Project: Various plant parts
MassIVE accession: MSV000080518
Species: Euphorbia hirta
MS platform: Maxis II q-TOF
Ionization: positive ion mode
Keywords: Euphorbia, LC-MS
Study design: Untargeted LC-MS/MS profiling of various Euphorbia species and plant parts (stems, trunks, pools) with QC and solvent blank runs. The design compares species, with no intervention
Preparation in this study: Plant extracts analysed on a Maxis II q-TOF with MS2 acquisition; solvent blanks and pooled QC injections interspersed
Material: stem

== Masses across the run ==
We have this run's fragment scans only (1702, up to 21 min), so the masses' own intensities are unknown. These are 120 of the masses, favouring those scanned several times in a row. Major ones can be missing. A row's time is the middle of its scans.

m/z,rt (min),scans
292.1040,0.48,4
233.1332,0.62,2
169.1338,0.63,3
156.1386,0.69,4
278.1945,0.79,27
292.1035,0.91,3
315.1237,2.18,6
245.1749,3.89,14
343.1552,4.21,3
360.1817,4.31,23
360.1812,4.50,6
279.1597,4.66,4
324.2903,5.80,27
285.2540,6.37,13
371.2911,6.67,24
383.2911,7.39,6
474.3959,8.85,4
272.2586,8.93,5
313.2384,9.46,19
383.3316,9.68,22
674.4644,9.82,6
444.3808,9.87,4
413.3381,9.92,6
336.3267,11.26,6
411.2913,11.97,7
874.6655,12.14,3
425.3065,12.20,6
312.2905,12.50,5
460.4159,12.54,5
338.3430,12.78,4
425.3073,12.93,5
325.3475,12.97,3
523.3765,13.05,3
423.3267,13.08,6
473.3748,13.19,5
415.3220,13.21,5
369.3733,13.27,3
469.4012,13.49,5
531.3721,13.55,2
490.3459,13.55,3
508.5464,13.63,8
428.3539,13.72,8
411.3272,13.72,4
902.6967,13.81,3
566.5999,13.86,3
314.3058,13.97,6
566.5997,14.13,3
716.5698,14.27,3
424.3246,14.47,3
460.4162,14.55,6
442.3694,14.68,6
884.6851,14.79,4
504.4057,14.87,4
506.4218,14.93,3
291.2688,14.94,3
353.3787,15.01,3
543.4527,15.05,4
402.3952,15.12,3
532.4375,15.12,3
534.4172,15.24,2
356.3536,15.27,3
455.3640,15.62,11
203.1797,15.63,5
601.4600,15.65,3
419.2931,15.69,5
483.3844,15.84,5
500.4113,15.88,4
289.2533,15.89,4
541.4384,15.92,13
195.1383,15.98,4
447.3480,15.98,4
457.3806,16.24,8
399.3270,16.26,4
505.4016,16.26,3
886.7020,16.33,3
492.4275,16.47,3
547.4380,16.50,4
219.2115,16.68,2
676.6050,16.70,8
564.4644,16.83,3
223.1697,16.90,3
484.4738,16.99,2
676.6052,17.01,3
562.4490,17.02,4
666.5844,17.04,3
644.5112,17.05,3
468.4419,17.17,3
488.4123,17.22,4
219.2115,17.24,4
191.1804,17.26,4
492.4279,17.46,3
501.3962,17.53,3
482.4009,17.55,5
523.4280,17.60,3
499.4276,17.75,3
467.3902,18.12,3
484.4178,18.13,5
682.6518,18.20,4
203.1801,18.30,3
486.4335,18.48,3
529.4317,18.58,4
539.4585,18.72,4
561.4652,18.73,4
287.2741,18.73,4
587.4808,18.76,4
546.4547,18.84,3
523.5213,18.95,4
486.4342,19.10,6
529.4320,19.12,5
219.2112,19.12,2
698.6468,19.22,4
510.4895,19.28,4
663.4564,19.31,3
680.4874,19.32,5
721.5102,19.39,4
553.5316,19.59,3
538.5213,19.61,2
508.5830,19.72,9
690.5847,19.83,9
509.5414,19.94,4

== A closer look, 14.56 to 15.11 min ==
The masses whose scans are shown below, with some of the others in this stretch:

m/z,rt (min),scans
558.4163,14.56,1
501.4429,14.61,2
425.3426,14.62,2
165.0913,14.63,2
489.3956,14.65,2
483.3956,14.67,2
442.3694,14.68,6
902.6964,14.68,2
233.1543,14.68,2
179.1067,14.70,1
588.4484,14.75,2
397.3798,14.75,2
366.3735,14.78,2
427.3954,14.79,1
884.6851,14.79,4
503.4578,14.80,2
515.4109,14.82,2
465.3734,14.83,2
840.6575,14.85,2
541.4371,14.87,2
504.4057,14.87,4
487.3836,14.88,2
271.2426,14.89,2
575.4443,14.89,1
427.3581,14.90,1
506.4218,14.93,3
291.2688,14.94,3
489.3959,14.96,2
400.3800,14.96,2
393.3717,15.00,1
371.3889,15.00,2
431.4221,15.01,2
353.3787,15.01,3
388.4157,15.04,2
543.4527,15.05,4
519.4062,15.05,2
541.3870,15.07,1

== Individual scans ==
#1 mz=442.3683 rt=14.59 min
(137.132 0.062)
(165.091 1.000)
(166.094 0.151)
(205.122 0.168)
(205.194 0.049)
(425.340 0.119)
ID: Losses from the precursor: NH3 to 425.340. [M+NH4]+ of C29H44O2; a weak lead is alpha-Tocotrienol, CC(C)=CCCC(C)=CCCC(C)=CCCC1(C)CCc2c(C)c(O)c(C)c(C)c2O1 or something close to it. (p = 0.52). Likely class: Prenol lipids.
Chance of each structure for C29H44O2 [M+NH4]+: alpha-Tocotrienol, CC(C)=CCCC(C)=CCCC(C)=CCCC1(C)CCc2c(C)c(O)c(C)c(C)c2O1: 0.48; COc1cc2c(c(C)c1C)OC(C)(CCC=C(C)CCC=C(C)CCC=C(C)C)CC2: 0.03; not listed: 0.49

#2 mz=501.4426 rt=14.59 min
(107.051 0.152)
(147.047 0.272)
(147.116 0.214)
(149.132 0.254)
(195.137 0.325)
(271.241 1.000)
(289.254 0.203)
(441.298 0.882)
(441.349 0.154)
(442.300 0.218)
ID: Ion formula probably C32H57N2O2+.

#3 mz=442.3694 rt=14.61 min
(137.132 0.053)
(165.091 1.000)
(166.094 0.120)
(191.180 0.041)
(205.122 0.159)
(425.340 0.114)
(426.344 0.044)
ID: Ion formula C29H48NO2+; adduct and structure open. (p = 0.99)

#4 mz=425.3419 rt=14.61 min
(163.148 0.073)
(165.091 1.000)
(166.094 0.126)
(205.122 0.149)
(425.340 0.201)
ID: Comes out with scan 1, and the two masses fit one molecule, C29H44O2, as [M+NH4]+ there and [M+H]+ here. So this ion is probably C29H45O2+.

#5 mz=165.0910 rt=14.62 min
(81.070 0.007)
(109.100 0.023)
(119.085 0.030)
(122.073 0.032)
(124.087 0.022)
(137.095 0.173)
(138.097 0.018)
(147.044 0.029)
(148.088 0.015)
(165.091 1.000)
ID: Ion formula C10H13O2+; adduct and structure open. (p = 1.00)

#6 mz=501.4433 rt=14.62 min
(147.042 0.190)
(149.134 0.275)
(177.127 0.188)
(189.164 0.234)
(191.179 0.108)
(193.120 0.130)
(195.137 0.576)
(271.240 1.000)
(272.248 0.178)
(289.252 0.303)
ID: Candidate ion formulas, none certain: C32H57N2O2+, score 0.54. If right, neutral C32H56N2O2, [M+H]+. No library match.

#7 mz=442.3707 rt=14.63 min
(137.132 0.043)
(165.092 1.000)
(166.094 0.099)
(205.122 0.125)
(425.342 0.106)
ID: Losses from the precursor: NH3 to 425.342. Ion formula C29H48NO2+; adduct and structure open.

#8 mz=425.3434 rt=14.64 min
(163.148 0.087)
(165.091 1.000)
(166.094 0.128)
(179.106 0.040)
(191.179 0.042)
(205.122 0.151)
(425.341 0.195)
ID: Elutes with scan 1, and together they fit one molecule, C29H44O2, as [M+NH4]+ there and [M+H]+ here. The ion is then C29H45O2+.

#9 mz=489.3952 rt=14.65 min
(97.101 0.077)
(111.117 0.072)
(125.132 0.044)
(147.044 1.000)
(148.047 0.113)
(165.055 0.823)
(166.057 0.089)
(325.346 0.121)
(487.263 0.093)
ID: Ion formula C31H53O4+; adduct and structure open. (p = 0.97)

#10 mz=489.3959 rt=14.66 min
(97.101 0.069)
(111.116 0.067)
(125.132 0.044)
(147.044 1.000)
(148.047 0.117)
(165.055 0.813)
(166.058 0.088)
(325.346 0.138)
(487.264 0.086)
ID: Ion formula C31H53O4+; adduct and structure open. (p = 0.97)

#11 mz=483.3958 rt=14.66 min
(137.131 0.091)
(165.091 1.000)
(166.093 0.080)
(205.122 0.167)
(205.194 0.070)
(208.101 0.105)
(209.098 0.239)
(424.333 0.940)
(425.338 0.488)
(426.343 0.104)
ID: Ion formula C31H51N2O2+; adduct and structure open. Another ion of the same compound would help confirm this. (p = 0.91)

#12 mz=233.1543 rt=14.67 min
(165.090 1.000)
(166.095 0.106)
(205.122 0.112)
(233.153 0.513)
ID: Losses from the precursor: C2H4 to 205.122, C5H8 to 165.090. Ion C15H21O2+, likely [M+H]+ of C15H20O2; structure open. (p = 0.72)

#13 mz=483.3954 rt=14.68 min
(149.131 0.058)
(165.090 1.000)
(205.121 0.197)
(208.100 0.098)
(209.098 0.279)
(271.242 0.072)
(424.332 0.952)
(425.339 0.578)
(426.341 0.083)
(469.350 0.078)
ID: Ion formula C31H51N2O2+; adduct and structure open. Another ion of the same compound would help confirm this. (p = 0.93)

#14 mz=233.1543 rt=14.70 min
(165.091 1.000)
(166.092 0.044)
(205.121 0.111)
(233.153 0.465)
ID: Ion formula C15H21O2+; adduct and structure open. (p = 0.98).
Chance of each structure: Cc1c(C)c2c(c(C)c1O)CCC1(CCC1)O2 as [M+H]+: 0.09; 2-ethenyl-2,5,7,8-tetramethyl-3,4-dihydrochromen-6-ol, C=CC1(C)CCc2c(C)c(O)c(C)c(C)c2O1 as [M+H]+: 0.09; Cc1c(C)c2c(c(C)c1O)CCC(C)(CCO)O2 as [M+H-H2O]+: 0.05; not listed: 0.77

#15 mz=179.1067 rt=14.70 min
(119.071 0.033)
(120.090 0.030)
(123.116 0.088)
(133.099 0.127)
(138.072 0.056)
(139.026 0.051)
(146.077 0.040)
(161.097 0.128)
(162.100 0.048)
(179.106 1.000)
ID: Ion C11H15O2+, likely [M+H]+ of C11H14O2; structure open.

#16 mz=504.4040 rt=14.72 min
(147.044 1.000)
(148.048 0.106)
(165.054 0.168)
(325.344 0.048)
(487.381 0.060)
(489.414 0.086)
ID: Ion C31H54NO4+, likely [M+NH4]+ of C31H50O4; structure open. This scan alone may not settle the call. (p = 0.81)

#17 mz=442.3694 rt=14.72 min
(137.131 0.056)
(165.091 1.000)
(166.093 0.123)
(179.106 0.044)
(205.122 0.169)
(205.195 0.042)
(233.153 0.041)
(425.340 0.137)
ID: Ion formula C29H48NO2+; adduct and structure open. (p = 0.99)

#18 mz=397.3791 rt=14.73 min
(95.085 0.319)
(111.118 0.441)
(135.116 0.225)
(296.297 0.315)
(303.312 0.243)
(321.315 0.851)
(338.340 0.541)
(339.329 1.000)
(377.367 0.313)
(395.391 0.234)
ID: Fragments with one fitting formula: 135.116 C10H15+, 111.118 C8H15+, 95.085 C7H11+. No formula scored well. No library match.

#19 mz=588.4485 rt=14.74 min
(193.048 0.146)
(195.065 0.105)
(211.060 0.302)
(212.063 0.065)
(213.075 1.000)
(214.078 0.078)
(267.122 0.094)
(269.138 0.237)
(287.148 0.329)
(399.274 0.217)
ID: Ion C32H62NO8+, likely [M+NH4]+ of C32H58O8; structure open. (p = 0.77).
Chance of each structure for C32H58O8 [M+NH4]+: tris(2-ethylhexyl) 2-acetyloxypropane-1,2,3-tricarboxylate, CCCCC(CC)COC(=O)CC(CC(=O)OCC(CC)CCCC)(OC(C)=O)C(=O)OCC(CC)CCCC: 0.29; not listed: 0.71

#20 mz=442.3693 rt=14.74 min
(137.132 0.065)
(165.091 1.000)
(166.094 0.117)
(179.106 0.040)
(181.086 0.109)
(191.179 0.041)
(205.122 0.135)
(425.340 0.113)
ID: Losses from the precursor: NH3 to 425.340. [M+NH4]+ of C29H44O2; a weak lead is alpha-Tocotrienol, CC(C)=CCCC(C)=CCCC(C)=CCCC1(C)CCc2c(C)c(O)c(C)c(C)c2O1 or something close to it. (p = 0.52). Likely class: Prenol lipids.
Chance of each structure for C29H44O2 [M+NH4]+: alpha-Tocotrienol, CC(C)=CCCC(C)=CCCC(C)=CCCC1(C)CCc2c(C)c(O)c(C)c(C)c2O1: 0.48; COc1cc2c(c(C)c1C)OC(C)(CCC=C(C)CCC=C(C)CCC=C(C)C)CC2: 0.03; not listed: 0.49

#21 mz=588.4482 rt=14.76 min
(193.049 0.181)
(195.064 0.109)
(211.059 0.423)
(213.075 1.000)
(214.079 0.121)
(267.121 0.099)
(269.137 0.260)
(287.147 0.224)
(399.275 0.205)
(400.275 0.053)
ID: Ion C32H62NO8+, likely [M+NH4]+ of C32H58O8; structure open. (p = 0.77).
Chance of each structure for C32H58O8 [M+NH4]+: tris(2-ethylhexyl) 2-acetyloxypropane-1,2,3-tricarboxylate, CCCCC(CC)COC(=O)CC(CC(=O)OCC(CC)CCCC)(OC(C)=O)C(=O)OCC(CC)CCCC: 0.29; not listed: 0.71

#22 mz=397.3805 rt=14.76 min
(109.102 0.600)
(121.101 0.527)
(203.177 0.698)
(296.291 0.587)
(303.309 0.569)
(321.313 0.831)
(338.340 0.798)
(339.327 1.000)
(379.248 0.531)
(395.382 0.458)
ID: Fragments with one fitting formula: 121.101 C9H13+, 109.102 C8H13+. Candidate ion formulas, none certain: C24H49N2O2+, score 0.33. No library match.

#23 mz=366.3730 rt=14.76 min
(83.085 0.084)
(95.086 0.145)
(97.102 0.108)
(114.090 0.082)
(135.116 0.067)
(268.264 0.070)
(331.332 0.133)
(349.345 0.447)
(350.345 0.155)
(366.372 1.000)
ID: Ion formula C24H48NO+; adduct and structure open. (p = 1.00) Likely class: Fatty Acyls.

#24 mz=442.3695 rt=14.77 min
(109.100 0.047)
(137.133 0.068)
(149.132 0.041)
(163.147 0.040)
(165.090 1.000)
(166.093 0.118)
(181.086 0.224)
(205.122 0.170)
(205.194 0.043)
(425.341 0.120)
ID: Losses from the precursor: NH3 to 425.341. [M+NH4]+ of C29H44O2; a weak lead is alpha-Tocotrienol, CC(C)=CCCC(C)=CCCC(C)=CCCC1(C)CCc2c(C)c(O)c(C)c(C)c2O1 or something close to it. (p = 0.51). Likely class: Prenol lipids.
Chance of each structure for C29H44O2 [M+NH4]+: alpha-Tocotrienol, CC(C)=CCCC(C)=CCCC(C)=CCCC1(C)CCc2c(C)c(O)c(C)c(C)c2O1: 0.48; COc1cc2c(c(C)c1C)OC(C)(CCC=C(C)CCC=C(C)CCC=C(C)C)CC2: 0.03; not listed: 0.49

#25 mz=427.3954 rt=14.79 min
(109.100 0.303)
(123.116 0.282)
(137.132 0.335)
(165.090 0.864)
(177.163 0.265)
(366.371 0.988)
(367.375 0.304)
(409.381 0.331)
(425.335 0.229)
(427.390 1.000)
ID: Losses from the precursor: H2O to 409.381. Ion formula C30H51O+; adduct and structure open. (p = 1.00)

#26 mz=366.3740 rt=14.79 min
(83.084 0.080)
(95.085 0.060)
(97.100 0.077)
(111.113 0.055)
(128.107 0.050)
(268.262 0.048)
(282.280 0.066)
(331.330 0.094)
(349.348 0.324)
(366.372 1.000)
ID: Likely the lipid FA 24:1 amide (C24H47NO, [M+H]+). (p = 0.75)

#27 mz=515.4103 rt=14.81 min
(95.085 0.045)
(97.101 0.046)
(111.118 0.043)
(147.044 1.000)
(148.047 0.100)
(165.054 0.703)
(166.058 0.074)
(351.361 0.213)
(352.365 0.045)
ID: Ion formula C33H55O4+; adduct and structure open. (p = 0.99)

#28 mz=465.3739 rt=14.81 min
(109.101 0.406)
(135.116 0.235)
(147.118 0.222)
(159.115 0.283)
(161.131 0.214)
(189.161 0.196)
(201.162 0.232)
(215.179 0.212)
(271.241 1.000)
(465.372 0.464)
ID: Ion formula probably C32H49O2+. (p = 0.62)

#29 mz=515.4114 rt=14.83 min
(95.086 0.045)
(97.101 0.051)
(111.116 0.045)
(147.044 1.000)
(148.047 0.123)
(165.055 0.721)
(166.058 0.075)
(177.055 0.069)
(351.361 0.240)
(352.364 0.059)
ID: Ion formula C33H55O4+; adduct and structure open. (p = 0.99)

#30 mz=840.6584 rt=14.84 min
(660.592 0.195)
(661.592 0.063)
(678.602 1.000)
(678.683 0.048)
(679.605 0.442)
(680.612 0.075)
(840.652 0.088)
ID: Losses from the precursor: C6H10O5 to 678.602, C6H12O6 to 660.592. Likely the lipid HexCer 42:3;O4 (C48H89NO10, [M+H]+). (p = 0.81)

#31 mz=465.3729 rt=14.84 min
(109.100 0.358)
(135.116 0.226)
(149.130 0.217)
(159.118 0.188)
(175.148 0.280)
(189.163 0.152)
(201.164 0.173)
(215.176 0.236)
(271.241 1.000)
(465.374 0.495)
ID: Ion formula probably C32H49O2+. (p = 0.62)

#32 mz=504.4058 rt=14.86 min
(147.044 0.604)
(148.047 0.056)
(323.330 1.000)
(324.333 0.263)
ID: Ion C31H54NO4+, likely [M+NH4]+ of C31H50O4; structure open. (p = 0.95)

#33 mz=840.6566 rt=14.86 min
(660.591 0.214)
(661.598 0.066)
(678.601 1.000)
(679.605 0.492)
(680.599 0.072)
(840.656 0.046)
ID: Losses from the precursor: C6H10O5 to 678.601, C6H12O6 to 660.591. Likely the lipid HexCer 42:3;O4 (C48H89NO10, [M+H]+). (p = 0.81)

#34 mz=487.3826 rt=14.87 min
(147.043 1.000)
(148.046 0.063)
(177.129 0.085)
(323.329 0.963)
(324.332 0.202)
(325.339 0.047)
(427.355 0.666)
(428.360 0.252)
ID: Ion formula probably C31H51O4+. This scan alone may not settle the call. (p = 0.78)

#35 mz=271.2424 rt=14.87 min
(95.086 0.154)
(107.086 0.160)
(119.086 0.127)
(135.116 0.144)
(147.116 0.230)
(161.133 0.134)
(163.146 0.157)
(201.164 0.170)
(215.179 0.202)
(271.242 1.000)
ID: Ion formula C20H31+; adduct and structure open. (p = 1.00)

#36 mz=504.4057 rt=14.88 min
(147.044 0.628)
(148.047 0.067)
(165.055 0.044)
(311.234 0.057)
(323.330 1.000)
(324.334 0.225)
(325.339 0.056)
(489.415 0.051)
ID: Ion C31H54NO4+, likely [M+NH4]+ of C31H50O4; structure open. (p = 0.95)

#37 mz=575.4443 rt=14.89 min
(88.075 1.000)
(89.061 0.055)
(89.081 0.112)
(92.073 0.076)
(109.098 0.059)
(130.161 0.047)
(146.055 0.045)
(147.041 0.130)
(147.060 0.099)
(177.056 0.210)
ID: Ion formula probably C34H59N2O5+. (p = 0.57)

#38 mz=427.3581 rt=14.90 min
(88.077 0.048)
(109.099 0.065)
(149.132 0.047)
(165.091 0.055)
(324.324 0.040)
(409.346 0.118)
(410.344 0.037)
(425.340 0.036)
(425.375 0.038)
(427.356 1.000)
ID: Losses from the precursor: H2O to 409.346. Ion formula C29H47O2+; adduct and structure open.

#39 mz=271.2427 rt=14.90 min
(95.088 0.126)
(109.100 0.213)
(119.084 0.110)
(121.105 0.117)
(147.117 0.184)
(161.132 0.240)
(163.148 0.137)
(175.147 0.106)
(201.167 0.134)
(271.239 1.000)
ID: Ion formula C20H31+; adduct and structure open. (p = 1.00)

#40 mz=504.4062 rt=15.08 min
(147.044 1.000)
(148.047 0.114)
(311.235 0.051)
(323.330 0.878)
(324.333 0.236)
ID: Ion C31H54NO4+, likely [M+NH4]+ of C31H50O4; structure open. (p = 0.95)

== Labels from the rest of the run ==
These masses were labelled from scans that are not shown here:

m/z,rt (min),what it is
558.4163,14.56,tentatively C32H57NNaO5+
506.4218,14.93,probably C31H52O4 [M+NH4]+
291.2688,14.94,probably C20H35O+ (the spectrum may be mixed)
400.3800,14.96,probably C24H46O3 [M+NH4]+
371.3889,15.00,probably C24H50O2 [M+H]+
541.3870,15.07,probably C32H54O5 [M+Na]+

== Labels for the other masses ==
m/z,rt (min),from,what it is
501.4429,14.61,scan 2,tentatively C32H57N2O2+
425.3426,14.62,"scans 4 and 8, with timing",probably [M+H]+ of the molecule that gives 442.3694 (tentatively alpha-Tocotrienol or an isomer)
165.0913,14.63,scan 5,C10H13O2+
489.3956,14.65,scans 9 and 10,C31H53O4+
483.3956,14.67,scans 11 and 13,probably C31H51N2O2+
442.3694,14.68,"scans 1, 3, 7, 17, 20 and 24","tentatively alpha-Tocotrienol or an isomer, C29H44O2 [M+NH4]+"
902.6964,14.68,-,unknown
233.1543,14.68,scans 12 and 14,probably C15H20O2 [M+H]+
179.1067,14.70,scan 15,probably C11H14O2 [M+H]+
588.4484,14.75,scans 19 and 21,probably C32H58O8 [M+NH4]+
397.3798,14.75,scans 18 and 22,unknown
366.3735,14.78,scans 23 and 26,"likely FA 24:1 amide, C24H47NO [M+H]+, usually a lab contaminant"
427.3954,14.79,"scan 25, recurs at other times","C30H51O+ (perhaps background, or a peak's tail)"
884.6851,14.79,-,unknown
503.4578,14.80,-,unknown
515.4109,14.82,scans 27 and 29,C33H55O4+
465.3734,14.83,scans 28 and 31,tentatively C32H49O2+
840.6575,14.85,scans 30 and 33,"likely HexCer 42:3;O4, C48H89NO10 [M+H]+"
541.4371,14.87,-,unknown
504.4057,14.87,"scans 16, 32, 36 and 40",probably C31H50O4 [M+NH4]+
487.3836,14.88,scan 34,tentatively C31H51O4+
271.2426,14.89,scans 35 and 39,C20H31+
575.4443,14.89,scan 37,tentatively C34H59N2O5+
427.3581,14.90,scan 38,probably C29H47O2+
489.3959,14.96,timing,probably [M+H]+ of the molecule that gives 506.4218 (C31H52O4)
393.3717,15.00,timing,probably [M+Na]+ of the molecule that gives 371.3889 (C24H50O2)
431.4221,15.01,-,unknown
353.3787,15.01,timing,probably [M+H-H2O]+ of the molecule that gives 371.3889 (C24H50O2)
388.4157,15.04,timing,probably [M+NH4]+ of the molecule that gives 371.3889 (C24H50O2)
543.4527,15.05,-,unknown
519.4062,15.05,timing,probably [M+H]+ of the molecule that gives 541.3870 (C32H54O5)

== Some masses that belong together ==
- At 14.68 min, 2 masses probably come from one molecule, tentatively alpha-Tocotrienol or an isomer (C29H44O2): 442.3694 [M+NH4]+ and 425.3426 [M+H]+.
- At 14.93 min, 2 masses probably come from one molecule, C31H52O4: 506.4218 [M+NH4]+ and 489.3959 [M+H]+.
- At 15.00 min, 4 masses probably come from one molecule, C24H50O2: 371.3889 [M+H]+, 393.3717 [M+Na]+, 388.4157 [M+NH4]+ and 353.3787 [M+H-H2O]+.
- At 15.07 min, 2 masses probably come from one molecule, C32H54O5: 541.3870 [M+Na]+ and 519.4062 [M+H]+.